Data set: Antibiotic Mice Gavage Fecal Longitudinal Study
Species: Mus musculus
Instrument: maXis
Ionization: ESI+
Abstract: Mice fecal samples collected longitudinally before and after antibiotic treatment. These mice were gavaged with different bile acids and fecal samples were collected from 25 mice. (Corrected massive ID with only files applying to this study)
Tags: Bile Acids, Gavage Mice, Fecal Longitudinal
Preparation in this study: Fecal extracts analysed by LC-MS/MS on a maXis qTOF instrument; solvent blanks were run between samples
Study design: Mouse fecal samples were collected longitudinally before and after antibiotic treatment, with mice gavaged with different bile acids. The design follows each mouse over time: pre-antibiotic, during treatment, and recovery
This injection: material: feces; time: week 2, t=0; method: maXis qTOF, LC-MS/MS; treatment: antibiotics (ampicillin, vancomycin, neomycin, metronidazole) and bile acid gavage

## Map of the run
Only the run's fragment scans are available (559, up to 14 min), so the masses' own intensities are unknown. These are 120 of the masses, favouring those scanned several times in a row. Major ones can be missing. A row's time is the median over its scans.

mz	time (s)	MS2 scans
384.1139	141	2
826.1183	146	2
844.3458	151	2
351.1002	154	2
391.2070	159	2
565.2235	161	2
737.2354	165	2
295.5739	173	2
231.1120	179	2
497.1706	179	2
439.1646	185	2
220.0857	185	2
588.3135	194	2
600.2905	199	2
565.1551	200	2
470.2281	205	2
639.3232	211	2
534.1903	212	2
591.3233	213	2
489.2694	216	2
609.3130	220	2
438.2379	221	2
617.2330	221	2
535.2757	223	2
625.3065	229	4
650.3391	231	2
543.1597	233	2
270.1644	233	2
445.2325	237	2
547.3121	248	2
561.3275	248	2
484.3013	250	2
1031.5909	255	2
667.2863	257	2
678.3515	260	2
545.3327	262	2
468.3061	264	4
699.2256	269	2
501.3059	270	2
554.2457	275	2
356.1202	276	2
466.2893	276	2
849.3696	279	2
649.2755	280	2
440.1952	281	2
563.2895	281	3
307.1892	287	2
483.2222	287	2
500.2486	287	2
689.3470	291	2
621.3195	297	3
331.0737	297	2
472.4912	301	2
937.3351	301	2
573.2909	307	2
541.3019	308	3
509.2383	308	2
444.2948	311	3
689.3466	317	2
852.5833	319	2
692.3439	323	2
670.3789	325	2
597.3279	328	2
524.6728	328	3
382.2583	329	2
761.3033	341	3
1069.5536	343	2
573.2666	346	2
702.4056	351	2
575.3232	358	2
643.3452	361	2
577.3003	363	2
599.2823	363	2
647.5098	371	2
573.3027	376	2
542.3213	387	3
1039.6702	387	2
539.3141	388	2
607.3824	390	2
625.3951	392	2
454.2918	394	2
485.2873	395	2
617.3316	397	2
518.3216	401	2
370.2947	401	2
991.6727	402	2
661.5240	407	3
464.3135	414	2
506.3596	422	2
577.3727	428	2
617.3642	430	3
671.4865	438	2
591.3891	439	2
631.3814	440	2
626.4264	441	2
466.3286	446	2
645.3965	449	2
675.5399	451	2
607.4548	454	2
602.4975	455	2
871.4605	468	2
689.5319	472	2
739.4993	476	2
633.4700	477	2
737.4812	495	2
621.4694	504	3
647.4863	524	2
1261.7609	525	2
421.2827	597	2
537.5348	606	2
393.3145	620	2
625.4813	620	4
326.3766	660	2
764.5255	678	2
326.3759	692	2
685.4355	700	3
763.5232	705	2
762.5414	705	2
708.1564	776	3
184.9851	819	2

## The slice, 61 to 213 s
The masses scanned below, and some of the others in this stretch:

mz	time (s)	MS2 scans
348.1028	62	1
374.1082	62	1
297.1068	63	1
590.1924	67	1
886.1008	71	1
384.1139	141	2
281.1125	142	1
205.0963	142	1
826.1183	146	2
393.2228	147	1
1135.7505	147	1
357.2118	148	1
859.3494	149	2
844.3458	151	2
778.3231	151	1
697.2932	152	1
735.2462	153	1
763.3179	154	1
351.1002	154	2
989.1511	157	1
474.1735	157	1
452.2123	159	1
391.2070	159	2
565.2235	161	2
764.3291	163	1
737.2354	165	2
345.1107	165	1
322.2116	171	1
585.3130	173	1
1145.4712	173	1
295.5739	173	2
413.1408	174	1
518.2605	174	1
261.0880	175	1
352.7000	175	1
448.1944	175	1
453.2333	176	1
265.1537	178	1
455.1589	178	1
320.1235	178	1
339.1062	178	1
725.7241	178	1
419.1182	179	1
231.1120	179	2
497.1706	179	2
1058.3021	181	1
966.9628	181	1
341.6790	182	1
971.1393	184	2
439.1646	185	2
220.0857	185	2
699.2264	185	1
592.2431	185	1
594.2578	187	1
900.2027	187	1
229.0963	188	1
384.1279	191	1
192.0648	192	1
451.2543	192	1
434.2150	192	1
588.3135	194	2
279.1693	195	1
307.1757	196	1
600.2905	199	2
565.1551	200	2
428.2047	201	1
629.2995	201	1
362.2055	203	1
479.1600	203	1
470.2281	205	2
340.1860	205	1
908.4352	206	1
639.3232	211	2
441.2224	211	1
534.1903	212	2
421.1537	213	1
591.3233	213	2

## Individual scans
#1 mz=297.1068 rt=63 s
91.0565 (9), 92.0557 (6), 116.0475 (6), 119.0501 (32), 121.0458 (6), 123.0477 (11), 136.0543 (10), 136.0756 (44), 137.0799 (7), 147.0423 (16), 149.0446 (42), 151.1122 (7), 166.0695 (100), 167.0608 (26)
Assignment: Low-mass fragments fit 136.0756 C8H10NO+. Possible markers: 136.0756 (tyrosine immonium). Formula: undetermined. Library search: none.

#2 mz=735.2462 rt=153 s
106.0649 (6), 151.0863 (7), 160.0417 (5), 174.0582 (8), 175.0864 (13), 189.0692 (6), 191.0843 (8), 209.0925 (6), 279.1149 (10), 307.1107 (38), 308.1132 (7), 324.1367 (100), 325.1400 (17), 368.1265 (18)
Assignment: Best ion formula, uncertain: C32H43N6O10S2+. Class: Carboxylic acids and derivatives.
Peaks: 106.0649: C7H8N+ | 151.0863: C8H11N2O+ | 160.0417: C6H10NO2S+ | 174.0582: C7H12NO2S+ | 175.0864: C10H11N2O+ | 209.0925: C10H13N2O3+

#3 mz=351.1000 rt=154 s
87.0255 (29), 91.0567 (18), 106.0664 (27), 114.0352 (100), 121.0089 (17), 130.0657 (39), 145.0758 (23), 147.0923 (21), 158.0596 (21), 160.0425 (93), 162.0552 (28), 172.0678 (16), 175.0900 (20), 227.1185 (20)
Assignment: Best ion formula, uncertain: C16H19N2O5S+.
Peaks: 87.0255: C4H7S+ | 91.0567: C4H11S+ | 130.0657: C9H8N+ | 145.0758: C9H9N2+ | 158.0596: C10H8NO+ | 160.0425: C6H10NO2S+ | 162.0552: C9H8NO2+ | 227.1185: C14H15N2O+

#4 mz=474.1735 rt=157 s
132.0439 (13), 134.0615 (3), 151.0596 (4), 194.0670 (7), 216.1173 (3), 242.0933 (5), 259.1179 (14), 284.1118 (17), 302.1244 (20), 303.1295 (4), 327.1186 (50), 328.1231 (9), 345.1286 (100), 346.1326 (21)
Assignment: [M+H]+ of C20H23N7O7, probably Folinic acid, Nc1nc(=O)c2c([nH]1)NCC(CNc1ccc(C(=O)NC(CCC(=O)O)C(=O)O)cc1)N2C=O. Class: Carboxylic acids and derivatives.
Candidates for C20H23N7O7 [M+H]+, with the chance of each: Folinic acid, Nc1nc(=O)c2c([nH]1)NCC(CNc1ccc(C(=O)NC(CCC(=O)O)C(=O)O)cc1)N2C=O, p=75% | CN1C(=O)c2nc(N)nc(=O)n2CC1CNc1ccc(C(=O)NC(CCC(=O)O)C(=O)O)cc1, p=5% | 10-Formyltetrahydrofolate, Nc1nc2c(c(=O)[nH]1)NC(CN(C=O)c1ccc(C(=O)NC(CCC(=O)O)C(=O)O)cc1)CN2, p=3% | not listed, p=17%
Peaks: 132.0439: C8H6NO+ | 194.0670: C7H8N5O2+ | 345.1286: C15H17N6O4+

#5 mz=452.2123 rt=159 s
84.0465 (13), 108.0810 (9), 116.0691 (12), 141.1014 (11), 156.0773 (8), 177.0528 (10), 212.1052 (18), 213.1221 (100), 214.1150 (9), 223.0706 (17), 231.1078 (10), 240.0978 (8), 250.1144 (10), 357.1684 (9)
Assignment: Low-mass fragments fit 116.0691 C5H10NO2+, 108.0810 C7H10N+. Formula: undetermined. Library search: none.

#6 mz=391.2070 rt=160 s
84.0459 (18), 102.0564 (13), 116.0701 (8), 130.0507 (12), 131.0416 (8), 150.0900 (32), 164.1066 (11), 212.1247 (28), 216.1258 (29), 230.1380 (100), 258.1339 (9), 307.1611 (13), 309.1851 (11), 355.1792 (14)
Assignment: Low-mass fragments fit 116.0701 C5H10NO2+. Formula: undetermined. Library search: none.

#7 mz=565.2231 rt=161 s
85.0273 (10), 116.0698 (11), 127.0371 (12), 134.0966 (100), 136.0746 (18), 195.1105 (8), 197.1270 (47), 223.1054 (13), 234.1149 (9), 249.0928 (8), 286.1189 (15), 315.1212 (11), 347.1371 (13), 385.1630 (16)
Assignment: Low-mass fragments fit 134.0966 C9H12N+, 116.0698 C5H10NO2+. Formula: undetermined. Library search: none.

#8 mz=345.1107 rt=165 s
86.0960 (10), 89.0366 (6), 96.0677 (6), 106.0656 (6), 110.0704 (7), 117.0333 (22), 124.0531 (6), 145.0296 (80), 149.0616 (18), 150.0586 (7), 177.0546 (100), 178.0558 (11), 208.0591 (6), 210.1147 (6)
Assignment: Low-mass fragments fit 106.0656 C7H8N+, 86.0960 C5H12N+. Formula: undetermined. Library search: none.

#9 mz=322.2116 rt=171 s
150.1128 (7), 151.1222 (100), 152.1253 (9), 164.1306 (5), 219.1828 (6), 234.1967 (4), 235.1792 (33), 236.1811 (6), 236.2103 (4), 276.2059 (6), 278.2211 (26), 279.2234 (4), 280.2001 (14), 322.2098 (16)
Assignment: Losses from the precursor: C2H2O to 280.2001, CO2 to 278.2211. Formula candidates: C17H28N3O3+ 0.89. Top candidate: [M+H]+ of C17H27N3O3. Under C17H28N3O3+: assigned ions: 280.2001 C15H26N3O2+, 278.2211 C16H28N3O+, 276.2059 C16H26N3O+, 236.2103 C14H26N3+, 235.1792 C14H23N2O+, 151.1222 C9H15N2+, 150.1128 C6H16NO3+. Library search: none.

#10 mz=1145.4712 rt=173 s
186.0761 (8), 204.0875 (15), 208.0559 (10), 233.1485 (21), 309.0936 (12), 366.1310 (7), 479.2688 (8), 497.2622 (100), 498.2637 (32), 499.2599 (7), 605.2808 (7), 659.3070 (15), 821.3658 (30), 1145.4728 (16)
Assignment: Losses from the precursor: C12H20O10 to 821.3658. Formula: undetermined. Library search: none.

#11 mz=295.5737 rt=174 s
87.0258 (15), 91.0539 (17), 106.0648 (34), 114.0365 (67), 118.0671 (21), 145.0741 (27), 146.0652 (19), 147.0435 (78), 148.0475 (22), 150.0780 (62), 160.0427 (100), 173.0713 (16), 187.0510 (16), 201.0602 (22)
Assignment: Low-mass fragments fit 91.0539 C7H7+. Possible markers: 91.0539 (benzyl or tropylium). Formula: undetermined. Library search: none.

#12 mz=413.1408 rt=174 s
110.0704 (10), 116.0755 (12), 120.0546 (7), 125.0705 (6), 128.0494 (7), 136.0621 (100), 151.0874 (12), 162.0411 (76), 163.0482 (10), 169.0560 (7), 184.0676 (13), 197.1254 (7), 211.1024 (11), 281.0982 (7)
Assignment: Tentatively N6-Threonylcarbamoyladenosine, CC(O)C(NC(=O)Nc1ncnc2c1ncn2C1OC(CO)C(O)C1O)C(=O)O (C15H20N6O8, [M+H]+).
Candidates for C15H20N6O8 [M+H]+, with the chance of each: N6-Threonylcarbamoyladenosine, CC(O)C(NC(=O)Nc1ncnc2c1ncn2C1OC(CO)C(O)C1O)C(=O)O, p=51% | CC(O)C(NC(=O)Nc1ncnc2c1ncn2C1(CO)OCC(O)C1O)C(=O)O, p=4% | not listed, p=45%
Peaks: 110.0704: C5H8N3+ | 120.0546: C6H6N3+ | 125.0705: C6H9N2O+ | 128.0494: C9H6N+ | 136.0621: C5H6N5+ | 162.0411: C6H4N5O+ | 211.1024: C5H15N4O5+ | 281.0982: C10H13N6O4+

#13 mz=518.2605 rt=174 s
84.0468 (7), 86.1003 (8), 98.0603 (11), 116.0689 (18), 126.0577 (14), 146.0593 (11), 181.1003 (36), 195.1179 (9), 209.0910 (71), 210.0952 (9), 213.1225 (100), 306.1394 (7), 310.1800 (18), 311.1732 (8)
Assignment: Low-mass fragments fit 116.0689 C5H10NO2+, 98.0603 C5H8NO+. Formula: undetermined. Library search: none.

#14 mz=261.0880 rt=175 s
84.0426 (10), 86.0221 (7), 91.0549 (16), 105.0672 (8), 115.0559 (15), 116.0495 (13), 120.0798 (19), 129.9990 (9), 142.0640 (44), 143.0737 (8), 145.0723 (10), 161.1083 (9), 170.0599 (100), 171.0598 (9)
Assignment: Best ion formula, uncertain: C13H13N2O4+. A better scan would help confirm this.
Candidates for C13H12N2O4 [M+H]+, with the chance of each: O=C(O)C1Cc2c([nH]c3ccccc23)C(C(=O)O)N1, p=13% | not listed, p=87%
Peaks: 86.0221: C3H4NO2+ | 91.0549: C7H7+ | 116.0495: C8H6N+ | 120.0798: C8H10N+ | 142.0640: C10H8N+ | 170.0599: C11H8NO+ (C2H5NO3 lost)

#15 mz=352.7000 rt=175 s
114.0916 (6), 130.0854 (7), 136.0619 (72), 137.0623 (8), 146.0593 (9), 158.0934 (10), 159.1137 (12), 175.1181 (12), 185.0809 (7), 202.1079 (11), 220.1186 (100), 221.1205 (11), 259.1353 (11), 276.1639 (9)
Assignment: Low-mass fragments fit 114.0916 C6H12NO+. Formula: undetermined. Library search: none.

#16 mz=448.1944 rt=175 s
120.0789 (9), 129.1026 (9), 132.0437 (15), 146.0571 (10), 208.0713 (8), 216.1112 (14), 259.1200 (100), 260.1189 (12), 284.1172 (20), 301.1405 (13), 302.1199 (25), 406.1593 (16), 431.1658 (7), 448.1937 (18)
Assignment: C19H26N7O6+; most likely C19H25N7O6 as [M+H]+. No structure assigned. A better scan would help confirm this.
Candidates for C19H25N7O6 [M+H]+, with the chance of each: NC1=NC2NCC(CNc3ccc(C(=O)NC(CCC(=O)O)C(=O)O)cc3)NC2C(=O)N1, p=42% | not listed, p=58%
Peaks: 129.1026: C6H13N2O+ | 132.0437: C8H6NO+ | 208.0713: C9H10N3O3+ | 216.1112: C12H14N3O+ | 260.1189: C17H14N3+ | 302.1199: C9H16N7O5+ | 406.1593: C17H22N6O6+• | 431.1658: C19H23N6O6+ (NH3 lost) | 448.1937: precursor

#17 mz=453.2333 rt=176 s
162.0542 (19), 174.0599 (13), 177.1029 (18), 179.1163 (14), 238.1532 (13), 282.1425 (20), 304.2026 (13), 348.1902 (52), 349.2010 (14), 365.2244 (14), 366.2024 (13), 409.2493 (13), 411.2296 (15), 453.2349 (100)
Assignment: Best ion formula, uncertain: C21H33N4O7+. A better scan would help confirm this.
Peaks: 162.0542: C9H8NO2+ | 179.1163: C10H15N2O+ | 238.1532: C12H20N3O2+ | 282.1425: C13H20N3O4+ | 348.1902: C18H26N3O4+ | 366.2024: C18H28N3O5+ (C3H5NO2 lost) | 453.2349: precursor

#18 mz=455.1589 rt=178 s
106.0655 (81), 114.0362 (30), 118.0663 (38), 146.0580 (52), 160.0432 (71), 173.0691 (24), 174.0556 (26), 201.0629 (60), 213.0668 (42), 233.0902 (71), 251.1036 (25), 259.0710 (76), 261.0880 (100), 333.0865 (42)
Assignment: C19H27N4O7S+; most likely C19H26N4O7S as [M+H]+. No structure assigned.
Candidates for C19H26N4O7S [M+H]+, with the chance of each: CC1(C)SC(C(NC(=O)C(N)c2ccccc2)C(=O)NC(CO)C(=O)O)NC1C(=O)O (in silico), p=15% | not listed, p=85%
Peaks: 106.0655: C7H8N+ | 114.0362: C5H8NS+ | 146.0580: C7H6N4+• | 160.0432: C6H10NO2S+ | 173.0691: C10H9N2O+ | 213.0668: C9H13N2O2S+ | 233.0902: C12H13N2O3+ | 251.1036: C9H19N2O4S+

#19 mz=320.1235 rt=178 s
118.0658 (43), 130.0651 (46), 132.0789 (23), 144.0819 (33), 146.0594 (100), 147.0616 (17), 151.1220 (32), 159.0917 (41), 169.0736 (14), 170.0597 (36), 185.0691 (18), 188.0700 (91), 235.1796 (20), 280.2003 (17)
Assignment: Tentatively O=C(CCC(=O)NC(Cc1c[nH]c2ccccc12)C(=O)O)NO or a related isomer (C15H17N3O5, [M+H]+).
Peaks: 118.0658: C8H8N+ | 130.0651: C9H8N+ | 146.0594: C9H8NO+ | 151.1220: C9H15N2+ | 159.0917: C10H11N2+ | 169.0736: C8H11NO3+• | 170.0597: C11H8NO+ | 185.0691: C11H9N2O+ | 188.0700: C11H10NO2+

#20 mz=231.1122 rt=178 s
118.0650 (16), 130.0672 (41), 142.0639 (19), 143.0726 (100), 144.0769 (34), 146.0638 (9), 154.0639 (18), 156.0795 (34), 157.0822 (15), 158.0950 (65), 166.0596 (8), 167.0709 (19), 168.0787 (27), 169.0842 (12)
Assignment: [M+H]+ of C13H14N2O2, probably Tetrahydroharman-3-carboxylic acid, CC1NC(C(=O)O)Cc2c1[nH]c1ccccc21.
Candidates for C13H14N2O2 [M+H]+, with the chance of each: Tetrahydroharman-3-carboxylic acid, CC1NC(C(=O)O)Cc2c1[nH]c1ccccc21, p=70% | CC1c2c([nH]c3ccccc23)CNC1C(=O)O, p=4% | not listed, p=26%
Peaks: 118.0650: C8H8N+ | 142.0639: C10H8N+ (C3H7NO2 lost) | 143.0726: C10H9N+• | 154.0639: C11H8N+ (C2H7NO2 lost) | 156.0795: C11H10N+ (C2H5NO2 lost) | 158.0950: C11H12N+ (C2H3NO2 lost)

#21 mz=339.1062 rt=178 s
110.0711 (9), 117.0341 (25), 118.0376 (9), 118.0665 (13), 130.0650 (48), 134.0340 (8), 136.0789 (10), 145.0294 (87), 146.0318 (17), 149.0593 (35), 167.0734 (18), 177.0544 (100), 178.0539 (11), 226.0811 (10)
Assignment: C16H19O8+; most likely C16H18O8 as [M+H]+. No structure assigned.

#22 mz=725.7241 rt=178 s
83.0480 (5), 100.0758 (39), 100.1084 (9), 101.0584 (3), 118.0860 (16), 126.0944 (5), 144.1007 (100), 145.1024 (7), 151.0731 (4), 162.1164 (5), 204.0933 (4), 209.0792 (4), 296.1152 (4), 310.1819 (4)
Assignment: Low-mass fragments fit 118.0860 C5H12NO2+, 100.0758 C5H10NO+. Formula: undetermined. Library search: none.

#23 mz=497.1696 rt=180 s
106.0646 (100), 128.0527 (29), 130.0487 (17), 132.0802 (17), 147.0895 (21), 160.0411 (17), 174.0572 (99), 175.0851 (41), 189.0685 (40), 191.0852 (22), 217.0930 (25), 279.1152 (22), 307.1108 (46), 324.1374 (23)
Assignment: Likely calcium adduct ion: CaC17H35N3O9S+.

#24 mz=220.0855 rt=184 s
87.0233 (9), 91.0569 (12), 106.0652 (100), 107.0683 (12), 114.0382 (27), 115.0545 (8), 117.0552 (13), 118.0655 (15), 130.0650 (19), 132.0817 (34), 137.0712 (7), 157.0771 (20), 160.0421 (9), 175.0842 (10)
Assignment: Low-mass fragments fit 130.0650 C9H8N+, 118.0655 C8H8N+, 115.0545 C9H7+. Possible markers: 130.0650 (indole methylene). Formula: undetermined. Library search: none.

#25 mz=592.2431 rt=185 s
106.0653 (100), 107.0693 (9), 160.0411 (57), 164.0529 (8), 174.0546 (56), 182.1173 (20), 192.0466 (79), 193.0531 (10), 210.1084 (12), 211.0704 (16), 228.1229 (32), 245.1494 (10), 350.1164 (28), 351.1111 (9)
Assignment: Low-mass fragments fit 106.0653 C7H8N+. Formula: undetermined. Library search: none.

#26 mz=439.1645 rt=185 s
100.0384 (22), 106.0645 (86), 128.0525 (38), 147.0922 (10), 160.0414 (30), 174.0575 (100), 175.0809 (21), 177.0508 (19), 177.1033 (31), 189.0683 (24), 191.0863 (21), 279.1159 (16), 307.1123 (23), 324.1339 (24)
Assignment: C19H27N4O6S+; most likely C19H26N4O6S as [M+H]+. No structure assigned. A better scan would help confirm this.
Peaks: 100.0384: C4H6NO2+ | 106.0645: C7H8N+ | 128.0525: C6H10NS+ | 147.0922: C9H11N2+ | 160.0414: C6H10NO2S+ | 174.0575: C7H12NO2S+ | 175.0809: C5H11N4O3+ | 177.0508: C5H9N2O5+ | 279.1159: C14H19N2O2S+ | 307.1123: C18H17N3S+•

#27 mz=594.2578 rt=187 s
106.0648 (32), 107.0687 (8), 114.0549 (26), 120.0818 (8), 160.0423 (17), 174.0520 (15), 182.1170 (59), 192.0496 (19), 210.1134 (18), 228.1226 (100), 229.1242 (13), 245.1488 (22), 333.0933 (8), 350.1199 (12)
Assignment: Low-mass fragments fit 114.0549 C5H8NO2+, 106.0648 C7H8N+. Formula: undetermined. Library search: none.

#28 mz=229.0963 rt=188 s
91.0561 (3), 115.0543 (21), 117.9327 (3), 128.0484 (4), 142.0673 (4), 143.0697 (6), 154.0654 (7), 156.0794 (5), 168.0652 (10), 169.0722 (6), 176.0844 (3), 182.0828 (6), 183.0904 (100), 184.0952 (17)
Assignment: [M+H]+ of C13H12N2O2, probably CC1=NC(C(=O)O)Cc2c1[nH]c1ccccc21.
Candidates for C13H12N2O2 [M+H]+, with the chance of each: CC1=NC(C(=O)O)Cc2c1[nH]c1ccccc21, p=70% | not listed, p=30%
Peaks: 115.0543: C9H7+ | 154.0654: C11H8N+ (C2H5NO2 lost) | 156.0794: C11H10N+ (C2H3NO2 lost) | 183.0904: C12H11N2+ (CH2O2 lost)

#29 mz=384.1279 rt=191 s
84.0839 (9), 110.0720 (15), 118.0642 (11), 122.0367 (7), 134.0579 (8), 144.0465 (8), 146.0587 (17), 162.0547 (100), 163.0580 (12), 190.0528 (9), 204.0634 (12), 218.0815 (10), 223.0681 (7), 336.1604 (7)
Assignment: Best ion formula, uncertain: C17H22NO9+.
Peaks: 118.0642: C8H8N+ | 146.0587: C9H8NO+ | 162.0547: C9H8NO2+ | 204.0634: C11H10NO3+ | 218.0815: C12H12NO3+

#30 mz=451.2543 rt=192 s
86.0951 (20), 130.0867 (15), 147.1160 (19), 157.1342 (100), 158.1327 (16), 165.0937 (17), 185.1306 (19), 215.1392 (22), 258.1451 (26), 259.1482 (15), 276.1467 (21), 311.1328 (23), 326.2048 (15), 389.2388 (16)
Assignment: Low-mass fragments fit 147.1160 C11H15+, 130.0867 C6H12NO2+, 86.0951 C5H12N+. Formula: undetermined. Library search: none.

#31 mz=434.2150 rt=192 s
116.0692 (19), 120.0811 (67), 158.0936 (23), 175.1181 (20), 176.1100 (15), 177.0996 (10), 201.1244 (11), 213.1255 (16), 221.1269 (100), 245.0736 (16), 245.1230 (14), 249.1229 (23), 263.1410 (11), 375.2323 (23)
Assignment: Low-mass fragments fit 120.0811 C8H10N+, 116.0692 C5H10NO2+. Possible markers: 120.0811 (phenylalanine immonium). Formula: undetermined. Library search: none.

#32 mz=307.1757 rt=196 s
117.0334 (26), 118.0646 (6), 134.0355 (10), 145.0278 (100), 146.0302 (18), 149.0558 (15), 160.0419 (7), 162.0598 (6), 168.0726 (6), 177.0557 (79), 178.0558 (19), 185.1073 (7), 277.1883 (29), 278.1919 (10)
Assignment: Tentatively Feruloyl agmatine, COc1cc(C=CC(=O)NCCCCNC(=N)N)ccc1O (C15H22N4O3, [M+H]+).
Candidates for C15H22N4O3 [M+H]+, with the chance of each: Feruloyl agmatine, COc1cc(C=CC(=O)NCCCCNC(=N)N)ccc1O, p=55% | not listed, p=45%
Peaks: 117.0334: C8H5O+ | 118.0646: C8H8N+ | 145.0278: C9H5O2+ | 177.0557: C13H7N+• | 185.1073: C12H13N2+

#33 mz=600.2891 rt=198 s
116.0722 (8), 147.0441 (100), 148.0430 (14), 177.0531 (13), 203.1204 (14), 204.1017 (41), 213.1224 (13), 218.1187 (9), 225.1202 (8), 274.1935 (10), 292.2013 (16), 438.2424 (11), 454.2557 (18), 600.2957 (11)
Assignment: Best ion formula, uncertain: C31H42N3O9+.
Peaks: 147.0441: C9H7O2+ | 177.0531: C10H9O3+ | 204.1017: C12H14NO2+ | 213.1224: C10H17N2O3+ | 292.2013: C16H26N3O2+ | 600.2957: precursor

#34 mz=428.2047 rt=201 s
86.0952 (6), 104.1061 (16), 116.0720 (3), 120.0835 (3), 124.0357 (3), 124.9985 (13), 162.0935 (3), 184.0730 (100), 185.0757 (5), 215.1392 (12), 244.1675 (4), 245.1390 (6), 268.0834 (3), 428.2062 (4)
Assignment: Probably LPC 9:1;O2, C17H34NO9P, as [M+H]+.
Peaks: 86.0952: C5H12N+ | 104.1061: C5H14NO+ | 124.9985: C2H6O4P+ | 184.0730: C5H15NO4P+ | 245.1390: C12H21O5+ | 428.2062: precursor

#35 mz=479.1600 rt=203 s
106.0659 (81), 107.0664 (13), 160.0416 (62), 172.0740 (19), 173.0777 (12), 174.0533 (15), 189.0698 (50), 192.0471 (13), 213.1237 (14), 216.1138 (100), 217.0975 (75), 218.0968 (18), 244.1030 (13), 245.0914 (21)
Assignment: Tentatively Lenampicillin, Cc1oc(=O)oc1COC(=O)C1N2C(=O)C(NC(=O)C(N)c3ccccc3)C2SC1(C)C or a related isomer (C21H23N3O7S, [M+NH4]+).
Peaks: 160.0416: C6H10NO2S+ | 172.0740: C11H10NO+ | 174.0533: C10H8NO2+ | 192.0471: C10H10NOS+ | 213.1237: C10H17N2O3+ | 217.0975: C12H13N2O2+ | 218.0968: C16H12N+

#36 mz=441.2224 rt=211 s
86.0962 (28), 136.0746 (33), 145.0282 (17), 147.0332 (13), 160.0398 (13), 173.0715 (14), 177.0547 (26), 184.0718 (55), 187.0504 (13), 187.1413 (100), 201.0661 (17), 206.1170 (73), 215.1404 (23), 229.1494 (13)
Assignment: Low-mass fragments fit 86.0962 C5H12N+. Formula: undetermined. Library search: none.

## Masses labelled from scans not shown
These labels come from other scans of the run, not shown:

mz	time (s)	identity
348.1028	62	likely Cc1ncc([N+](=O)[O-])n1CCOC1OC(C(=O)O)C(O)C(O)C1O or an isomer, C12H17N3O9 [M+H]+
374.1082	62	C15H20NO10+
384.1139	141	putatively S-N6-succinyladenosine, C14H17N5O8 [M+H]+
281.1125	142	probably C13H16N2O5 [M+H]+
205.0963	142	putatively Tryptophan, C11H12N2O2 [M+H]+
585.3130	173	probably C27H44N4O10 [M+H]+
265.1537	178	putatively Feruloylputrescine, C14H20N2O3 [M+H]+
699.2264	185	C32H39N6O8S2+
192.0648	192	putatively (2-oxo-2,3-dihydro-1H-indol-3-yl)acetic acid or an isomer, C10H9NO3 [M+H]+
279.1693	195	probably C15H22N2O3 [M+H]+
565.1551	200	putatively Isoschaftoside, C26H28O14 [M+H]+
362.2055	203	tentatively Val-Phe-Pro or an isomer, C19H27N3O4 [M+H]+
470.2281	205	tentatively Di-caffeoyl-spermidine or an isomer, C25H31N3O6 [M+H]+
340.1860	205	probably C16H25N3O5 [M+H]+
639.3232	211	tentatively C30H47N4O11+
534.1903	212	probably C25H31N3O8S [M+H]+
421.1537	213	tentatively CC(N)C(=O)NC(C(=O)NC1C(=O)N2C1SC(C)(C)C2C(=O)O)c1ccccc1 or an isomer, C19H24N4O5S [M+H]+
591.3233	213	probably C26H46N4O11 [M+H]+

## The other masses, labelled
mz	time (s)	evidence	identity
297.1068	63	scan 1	no label
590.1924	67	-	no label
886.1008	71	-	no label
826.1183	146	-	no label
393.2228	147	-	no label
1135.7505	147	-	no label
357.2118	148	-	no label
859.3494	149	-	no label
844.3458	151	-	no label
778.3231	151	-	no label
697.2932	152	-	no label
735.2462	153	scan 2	tentatively C32H43N6O10S2+
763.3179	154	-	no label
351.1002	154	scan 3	tentatively C16H19N2O5S+
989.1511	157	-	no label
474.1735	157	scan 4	likely Folinic acid, C20H23N7O7 [M+H]+
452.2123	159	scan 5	no label
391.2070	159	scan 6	no label
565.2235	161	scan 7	no label
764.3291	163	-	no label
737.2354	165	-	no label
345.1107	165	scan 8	no label
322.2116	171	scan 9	no label
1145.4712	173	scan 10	no label
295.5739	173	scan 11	no label
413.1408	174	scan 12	tentatively N6-Threonylcarbamoyladenosine, C15H20N6O8 [M+H]+
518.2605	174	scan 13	no label
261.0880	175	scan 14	tentatively C13H13N2O4+
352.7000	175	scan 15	no label
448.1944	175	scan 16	probably C19H25N7O6 [M+H]+
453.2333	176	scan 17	tentatively C21H33N4O7+
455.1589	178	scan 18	probably C19H26N4O7S [M+H]+
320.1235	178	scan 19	tentatively O=C(CCC(=O)NC(Cc1c[nH]c2ccccc12)C(=O)O)NO or an isomer, C15H17N3O5 [M+H]+
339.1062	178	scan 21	probably C16H18O8 [M+H]+
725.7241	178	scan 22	no label
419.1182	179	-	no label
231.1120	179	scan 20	likely Tetrahydroharman-3-carboxylic acid, C13H14N2O2 [M+H]+
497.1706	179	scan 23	probably a calcium adduct ion
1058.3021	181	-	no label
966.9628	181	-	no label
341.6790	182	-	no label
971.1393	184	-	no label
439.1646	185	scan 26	probably C19H26N4O6S [M+H]+
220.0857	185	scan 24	no label
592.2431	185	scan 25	no label
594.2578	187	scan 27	no label
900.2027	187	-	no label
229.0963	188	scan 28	likely CC1=NC(C(=O)O)Cc2c1[nH]c1ccccc21, C13H12N2O2 [M+H]+
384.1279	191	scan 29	tentatively C17H22NO9+
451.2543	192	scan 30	no label
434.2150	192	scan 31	no label
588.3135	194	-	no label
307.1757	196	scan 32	tentatively Feruloyl agmatine, C15H22N4O3 [M+H]+
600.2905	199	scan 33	tentatively C31H42N3O9+
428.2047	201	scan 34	likely LPC 9:1;O2, C17H34NO9P [M+H]+
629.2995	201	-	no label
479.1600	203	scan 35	tentatively Lenampicillin or an isomer, C21H23N3O7S [M+NH4]+
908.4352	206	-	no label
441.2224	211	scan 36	no label